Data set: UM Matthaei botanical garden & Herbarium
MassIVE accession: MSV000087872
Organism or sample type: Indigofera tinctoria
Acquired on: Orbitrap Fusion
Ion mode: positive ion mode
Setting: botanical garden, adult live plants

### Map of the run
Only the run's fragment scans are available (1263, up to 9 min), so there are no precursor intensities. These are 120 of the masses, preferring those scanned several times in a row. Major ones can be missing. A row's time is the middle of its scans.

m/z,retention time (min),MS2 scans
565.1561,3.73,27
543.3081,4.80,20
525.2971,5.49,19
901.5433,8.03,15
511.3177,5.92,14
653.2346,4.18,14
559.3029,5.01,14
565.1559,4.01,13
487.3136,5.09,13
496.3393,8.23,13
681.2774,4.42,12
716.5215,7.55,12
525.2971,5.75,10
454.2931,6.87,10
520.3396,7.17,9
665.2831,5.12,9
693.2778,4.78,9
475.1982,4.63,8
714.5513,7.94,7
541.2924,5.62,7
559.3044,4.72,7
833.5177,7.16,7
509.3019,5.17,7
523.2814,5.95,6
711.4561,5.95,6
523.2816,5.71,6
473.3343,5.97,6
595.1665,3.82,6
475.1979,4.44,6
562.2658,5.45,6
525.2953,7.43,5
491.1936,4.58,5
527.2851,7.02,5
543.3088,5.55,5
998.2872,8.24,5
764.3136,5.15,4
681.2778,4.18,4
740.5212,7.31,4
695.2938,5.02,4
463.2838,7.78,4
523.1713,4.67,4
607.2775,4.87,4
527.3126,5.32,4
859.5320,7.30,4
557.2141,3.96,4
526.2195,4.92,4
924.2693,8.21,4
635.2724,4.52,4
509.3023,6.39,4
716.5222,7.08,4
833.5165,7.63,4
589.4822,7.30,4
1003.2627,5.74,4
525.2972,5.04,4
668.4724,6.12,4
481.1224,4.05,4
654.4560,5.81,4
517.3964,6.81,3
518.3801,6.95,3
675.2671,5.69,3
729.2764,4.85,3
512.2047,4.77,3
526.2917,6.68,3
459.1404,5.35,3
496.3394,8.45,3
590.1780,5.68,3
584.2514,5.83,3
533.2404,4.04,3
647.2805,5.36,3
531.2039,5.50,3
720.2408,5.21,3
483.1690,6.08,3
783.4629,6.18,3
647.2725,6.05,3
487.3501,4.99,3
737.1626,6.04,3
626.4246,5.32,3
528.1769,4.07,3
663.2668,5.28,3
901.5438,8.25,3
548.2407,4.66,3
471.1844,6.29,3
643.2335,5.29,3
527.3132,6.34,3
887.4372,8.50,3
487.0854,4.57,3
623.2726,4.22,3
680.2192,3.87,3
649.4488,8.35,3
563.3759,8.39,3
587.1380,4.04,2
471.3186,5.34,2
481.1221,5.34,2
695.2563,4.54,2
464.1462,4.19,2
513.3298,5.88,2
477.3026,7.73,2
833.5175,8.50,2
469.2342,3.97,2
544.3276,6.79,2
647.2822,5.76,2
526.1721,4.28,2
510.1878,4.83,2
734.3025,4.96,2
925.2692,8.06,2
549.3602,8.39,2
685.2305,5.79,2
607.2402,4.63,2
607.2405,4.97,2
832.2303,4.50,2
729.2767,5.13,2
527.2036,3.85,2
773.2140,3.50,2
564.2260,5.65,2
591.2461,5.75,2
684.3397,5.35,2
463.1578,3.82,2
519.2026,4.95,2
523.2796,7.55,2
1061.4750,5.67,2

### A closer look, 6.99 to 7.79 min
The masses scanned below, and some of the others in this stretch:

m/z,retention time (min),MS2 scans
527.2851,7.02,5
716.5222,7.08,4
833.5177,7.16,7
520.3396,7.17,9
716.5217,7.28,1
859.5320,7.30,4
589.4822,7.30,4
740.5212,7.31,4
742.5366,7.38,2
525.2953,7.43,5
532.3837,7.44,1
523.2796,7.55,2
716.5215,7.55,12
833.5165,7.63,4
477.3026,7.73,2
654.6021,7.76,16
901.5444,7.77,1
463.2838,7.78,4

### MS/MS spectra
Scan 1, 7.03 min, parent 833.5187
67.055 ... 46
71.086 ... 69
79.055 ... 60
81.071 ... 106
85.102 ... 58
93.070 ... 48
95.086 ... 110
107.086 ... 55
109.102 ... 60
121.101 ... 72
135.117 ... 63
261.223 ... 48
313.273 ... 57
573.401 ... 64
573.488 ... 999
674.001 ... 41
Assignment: Likely formula C43H77O13P ([M+H]+, ion C43H78O13P+).
Fragment ions:
  67.055: C5H7+
  71.086: C5H11+
  79.055: C6H7+
  81.071: C6H9+
  85.102: C6H13+
  93.070: C7H9+
  95.086: C7H11+
  107.086: C8H11+
  109.102: C8H13+
  121.101: C9H13+
  135.117: C10H15+
  313.273: C19H37O3+
  573.401: C31H57O9+
  573.488: C37H65O4+

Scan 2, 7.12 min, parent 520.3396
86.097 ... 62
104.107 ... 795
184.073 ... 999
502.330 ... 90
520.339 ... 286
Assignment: Lipid: LPC 18:2 (C26H50NO7P, [M+H]+).
Fragment ions:
  86.097: C5H12N+
  104.107: C5H14NO+
  184.073: C5H15NO4P+
  502.330: C26H49NO6P+ (H2O lost)
  520.339: C26H51NO7P+ precursor

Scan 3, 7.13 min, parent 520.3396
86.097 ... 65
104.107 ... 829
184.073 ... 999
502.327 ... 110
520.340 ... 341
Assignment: Level 3: LPC 18:2 | C26H50NO7P | [M+H]+.
Fragment ions:
  86.097: C5H12N+
  104.107: C5H14NO+
  184.073: C5H15NO4P+
  502.327: C26H49NO6P+ (H2O lost)
  520.340: C26H51NO7P+ precursor

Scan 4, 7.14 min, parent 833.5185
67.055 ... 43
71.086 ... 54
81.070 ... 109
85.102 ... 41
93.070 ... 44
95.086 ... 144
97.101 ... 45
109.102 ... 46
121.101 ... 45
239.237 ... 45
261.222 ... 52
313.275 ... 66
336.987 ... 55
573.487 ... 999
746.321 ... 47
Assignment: Likely formula C43H77O13P ([M+H]+, ion C43H78O13P+). Class: Glycerophospholipids.
Fragment ions:
  67.055: C5H7+
  71.086: C5H11+
  81.070: C6H9+
  85.102: C6H13+
  93.070: C7H9+
  95.086: C7H11+
  97.101: C7H13+
  109.102: C8H13+
  121.101: C9H13+
  239.237: C16H31O+
  261.222: C18H29O+
  313.275: C19H37O3+
  573.487: C37H65O4+

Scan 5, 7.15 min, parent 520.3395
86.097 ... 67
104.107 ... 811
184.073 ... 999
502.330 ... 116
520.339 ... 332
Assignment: Level 3: LPC 18:2 | C26H50NO7P | [M+H]+. Double-bond position and branching are not determined.
Fragment ions:
  86.097: C5H12N+
  104.107: C5H14NO+
  184.073: C5H15NO4P+
  502.330: C26H49NO6P+ (H2O lost)
  520.339: C26H51NO7P+ precursor

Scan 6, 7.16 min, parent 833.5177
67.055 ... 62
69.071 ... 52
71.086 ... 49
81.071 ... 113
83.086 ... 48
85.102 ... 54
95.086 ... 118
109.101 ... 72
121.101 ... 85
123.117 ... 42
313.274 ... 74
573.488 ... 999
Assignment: Likely formula C43H77O13P ([M+H]+, ion C43H78O13P+).
Fragment ions:
  67.055: C5H7+
  69.071: C5H9+
  71.086: C5H11+
  81.071: C6H9+
  83.086: C6H11+
  85.102: C6H13+
  95.086: C7H11+
  109.101: C8H13+
  121.101: C9H13+
  123.117: C9H15+
  313.274: C19H37O3+
  573.488: C37H65O4+

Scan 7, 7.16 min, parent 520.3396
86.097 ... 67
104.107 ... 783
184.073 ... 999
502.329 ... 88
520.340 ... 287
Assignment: Level 3: LPC 18:2 | C26H50NO7P | [M+H]+. The chain is known only by its carbons and double bonds.
Fragment ions:
  86.097: C5H12N+
  104.107: C5H14NO+
  184.073: C5H15NO4P+
  502.329: C26H49NO6P+ (H2O lost)
  520.340: C26H51NO7P+ precursor

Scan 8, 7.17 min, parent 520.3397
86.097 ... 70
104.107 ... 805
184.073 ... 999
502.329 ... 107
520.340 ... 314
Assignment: [M+H]+ of LPC 18:2, C26H50NO7P (rule-based lipid annotation). Double-bond position and branching are not determined.
Fragment ions:
  86.097: C5H12N+
  104.107: C5H14NO+
  184.073: C5H15NO4P+
  502.329: C26H49NO6P+ (H2O lost)
  520.340: C26H51NO7P+ precursor

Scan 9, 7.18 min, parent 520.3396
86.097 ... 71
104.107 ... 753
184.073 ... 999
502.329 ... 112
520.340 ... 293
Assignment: Level 3: LPC 18:2 | C26H50NO7P | [M+H]+.
Fragment ions:
  86.097: C5H12N+
  104.107: C5H14NO+
  184.073: C5H15NO4P+
  502.329: C26H49NO6P+ (H2O lost)
  520.340: C26H51NO7P+ precursor

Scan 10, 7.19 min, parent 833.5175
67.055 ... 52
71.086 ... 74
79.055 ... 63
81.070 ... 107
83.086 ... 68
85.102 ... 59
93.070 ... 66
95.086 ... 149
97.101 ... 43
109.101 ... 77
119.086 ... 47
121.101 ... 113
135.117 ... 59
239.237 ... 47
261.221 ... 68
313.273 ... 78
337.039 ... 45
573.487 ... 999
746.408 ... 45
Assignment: Likely formula C43H77O13P ([M+H]+, ion C43H78O13P+).
Fragment ions:
  67.055: C5H7+
  71.086: C5H11+
  79.055: C6H7+
  81.070: C6H9+
  83.086: C6H11+
  85.102: C6H13+
  93.070: C7H9+
  95.086: C7H11+
  97.101: C7H13+
  109.101: C8H13+
  119.086: C9H11+
  121.101: C9H13+
  135.117: C10H15+
  239.237: C16H31O+
  261.221: C18H29O+
  313.273: C19H37O3+
  573.487: C37H65O4+

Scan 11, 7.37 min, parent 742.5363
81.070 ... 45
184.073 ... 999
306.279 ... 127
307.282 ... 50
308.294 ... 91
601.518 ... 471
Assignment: The ion is C41H77NO8P+.
Fragment ions:
  81.070: C6H9+
  184.073: C5H15NO4P+
  306.279: C20H36NO+
  308.294: C20H38NO+
  601.518: C39H69O4+

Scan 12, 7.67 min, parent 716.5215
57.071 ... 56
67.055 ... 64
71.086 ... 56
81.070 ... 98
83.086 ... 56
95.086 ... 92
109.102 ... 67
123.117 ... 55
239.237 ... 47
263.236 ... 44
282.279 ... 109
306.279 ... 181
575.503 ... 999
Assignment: Lipid: PE 34:2 (C39H74NO8P, [M+H]+).
Fragment ions:
  57.071: C4H9+
  67.055: C5H7+
  71.086: C5H11+
  81.070: C6H9+
  83.086: C6H11+
  95.086: C7H11+
  109.102: C8H13+
  123.117: C9H15+
  239.237: C16H31O+
  263.236: C18H31O+
  282.279: C18H36NO+
  306.279: C20H36NO+
  575.503: C37H67O4+

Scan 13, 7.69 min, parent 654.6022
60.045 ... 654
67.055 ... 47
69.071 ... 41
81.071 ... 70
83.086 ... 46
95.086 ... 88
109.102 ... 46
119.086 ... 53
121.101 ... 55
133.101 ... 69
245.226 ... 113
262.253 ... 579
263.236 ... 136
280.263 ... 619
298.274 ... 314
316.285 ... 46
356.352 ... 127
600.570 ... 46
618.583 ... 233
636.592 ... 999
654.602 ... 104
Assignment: Likely formula C40H79NO5 ([M+H]+, ion C40H80NO5+).
Fragment ions:
  60.045: C2H6NO+
  67.055: C5H7+
  69.071: C5H9+
  81.071: C6H9+
  83.086: C6H11+
  95.086: C7H11+
  109.102: C8H13+
  119.086: C9H11+
  121.101: C9H13+
  133.101: C10H13+
  245.226: C18H29+
  262.253: C18H32N+
  263.236: C18H31O+
  280.263: C18H34NO+
  298.274: C18H36NO2+
  316.285: C18H38NO3+
  356.352: C22H46NO2+
  618.583: C40H76NO3+ (2 H2O lost)
  636.592: C40H78NO4+ (H2O lost)
  654.602: C40H80NO5+ precursor

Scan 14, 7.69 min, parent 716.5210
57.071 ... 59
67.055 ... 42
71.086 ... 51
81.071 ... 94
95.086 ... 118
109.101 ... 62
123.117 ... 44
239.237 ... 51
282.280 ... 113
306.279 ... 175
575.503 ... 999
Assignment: PE 34:2, C39H74NO8P, [M+H]+; phosphatidylethanolamine by its class-specific fragments.
Fragment ions:
  57.071: C4H9+
  67.055: C5H7+
  71.086: C5H11+
  81.071: C6H9+
  95.086: C7H11+
  109.101: C8H13+
  123.117: C9H15+
  239.237: C16H31O+
  282.280: C18H36NO+
  306.279: C20H36NO+
  575.503: C37H67O4+

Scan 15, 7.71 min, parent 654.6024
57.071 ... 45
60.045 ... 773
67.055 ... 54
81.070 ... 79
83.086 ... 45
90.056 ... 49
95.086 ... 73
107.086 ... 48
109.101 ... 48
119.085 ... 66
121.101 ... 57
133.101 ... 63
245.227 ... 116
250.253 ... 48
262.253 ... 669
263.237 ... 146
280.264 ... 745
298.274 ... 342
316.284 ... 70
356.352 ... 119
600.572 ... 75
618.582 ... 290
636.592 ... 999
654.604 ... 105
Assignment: Likely formula C40H79NO5 ([M+H]+, ion C40H80NO5+).
Fragment ions:
  57.071: C4H9+
  60.045: C2H6NO+
  67.055: C5H7+
  81.070: C6H9+
  83.086: C6H11+
  90.056: C3H8NO2+
  95.086: C7H11+
  107.086: C8H11+
  109.101: C8H13+
  119.085: C9H11+
  121.101: C9H13+
  133.101: C10H13+
  245.227: C18H29+
  250.253: C17H32N+
  262.253: C18H32N+
  263.237: C18H31O+
  280.264: C18H34NO+
  298.274: C18H36NO2+
  316.284: C18H38NO3+
  356.352: C22H46NO2+
  600.572: C40H74NO2+ (3 H2O lost)
  618.582: C40H76NO3+ (2 H2O lost)
  636.592: C40H78NO4+ (H2O lost)
  654.604: C40H80NO5+ precursor

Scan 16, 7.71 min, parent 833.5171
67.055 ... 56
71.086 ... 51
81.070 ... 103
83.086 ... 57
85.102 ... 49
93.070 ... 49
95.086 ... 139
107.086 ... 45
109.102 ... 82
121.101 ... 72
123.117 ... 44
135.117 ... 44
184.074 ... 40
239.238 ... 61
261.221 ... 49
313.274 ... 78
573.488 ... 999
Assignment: Likely formula C43H77O13P ([M+H]+, ion C43H78O13P+).
Fragment ions:
  67.055: C5H7+
  71.086: C5H11+
  81.070: C6H9+
  83.086: C6H11+
  85.102: C6H13+
  93.070: C7H9+
  95.086: C7H11+
  107.086: C8H11+
  109.102: C8H13+
  121.101: C9H13+
  123.117: C9H15+
  135.117: C10H15+
  239.238: C16H31O+
  261.221: C18H29O+
  313.274: C19H37O3+
  573.488: C37H65O4+

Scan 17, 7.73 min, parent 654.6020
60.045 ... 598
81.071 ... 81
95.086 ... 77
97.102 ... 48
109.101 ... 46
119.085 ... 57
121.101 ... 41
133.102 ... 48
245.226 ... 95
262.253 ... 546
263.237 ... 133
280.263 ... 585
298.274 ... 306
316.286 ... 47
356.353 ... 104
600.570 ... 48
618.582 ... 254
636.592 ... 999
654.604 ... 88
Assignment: Likely formula C40H79NO5 ([M+H]+, ion C40H80NO5+). Class: Sphingolipids.
Fragment ions:
  60.045: C2H6NO+
  81.071: C6H9+
  95.086: C7H11+
  97.102: C7H13+
  109.101: C8H13+
  119.085: C9H11+
  121.101: C9H13+
  133.102: C10H13+
  245.226: C18H29+
  262.253: C18H32N+
  263.237: C18H31O+
  280.263: C18H34NO+
  298.274: C18H36NO2+
  316.286: C18H38NO3+
  356.353: C22H46NO2+
  600.570: C40H74NO2+ (3 H2O lost)
  618.582: C40H76NO3+ (2 H2O lost)
  636.592: C40H78NO4+ (H2O lost)
  654.604: C40H80NO5+ precursor

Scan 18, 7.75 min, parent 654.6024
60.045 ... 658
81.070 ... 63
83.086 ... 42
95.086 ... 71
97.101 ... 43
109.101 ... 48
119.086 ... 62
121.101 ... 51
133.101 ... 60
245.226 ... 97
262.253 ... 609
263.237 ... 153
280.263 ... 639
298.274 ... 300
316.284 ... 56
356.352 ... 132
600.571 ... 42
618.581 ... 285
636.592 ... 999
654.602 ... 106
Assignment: Likely formula C40H79NO5 ([M+H]+, ion C40H80NO5+).
Fragment ions:
  60.045: C2H6NO+
  81.070: C6H9+
  83.086: C6H11+
  95.086: C7H11+
  97.101: C7H13+
  109.101: C8H13+
  119.086: C9H11+
  121.101: C9H13+
  133.101: C10H13+
  245.226: C18H29+
  262.253: C18H32N+
  263.237: C18H31O+
  280.263: C18H34NO+
  298.274: C18H36NO2+
  316.284: C18H38NO3+
  356.352: C22H46NO2+
  600.571: C40H74NO2+ (3 H2O lost)
  618.581: C40H76NO3+ (2 H2O lost)
  636.592: C40H78NO4+ (H2O lost)
  654.602: C40H80NO5+ precursor

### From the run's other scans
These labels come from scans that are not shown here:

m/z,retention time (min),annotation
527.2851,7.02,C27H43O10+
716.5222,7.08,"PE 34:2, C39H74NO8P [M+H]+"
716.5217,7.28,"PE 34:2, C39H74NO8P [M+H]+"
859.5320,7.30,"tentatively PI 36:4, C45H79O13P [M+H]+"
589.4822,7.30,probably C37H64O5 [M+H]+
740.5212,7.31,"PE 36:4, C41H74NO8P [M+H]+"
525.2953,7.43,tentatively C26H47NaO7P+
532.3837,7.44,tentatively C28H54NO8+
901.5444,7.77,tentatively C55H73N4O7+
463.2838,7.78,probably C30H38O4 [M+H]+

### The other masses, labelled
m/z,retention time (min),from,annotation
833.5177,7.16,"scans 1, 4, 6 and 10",probably C43H77O13P [M+H]+
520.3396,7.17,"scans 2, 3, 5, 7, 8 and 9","LPC 18:2, C26H50NO7P [M+H]+"
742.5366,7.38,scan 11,C41H77NO8P+
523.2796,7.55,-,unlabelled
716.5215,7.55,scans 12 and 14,"PE 34:2, C39H74NO8P [M+H]+"
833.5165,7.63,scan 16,probably C43H77O13P [M+H]+
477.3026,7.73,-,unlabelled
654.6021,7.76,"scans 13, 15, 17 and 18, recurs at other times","probably C40H79NO5 [M+H]+ (perhaps background, or a peak's tail)"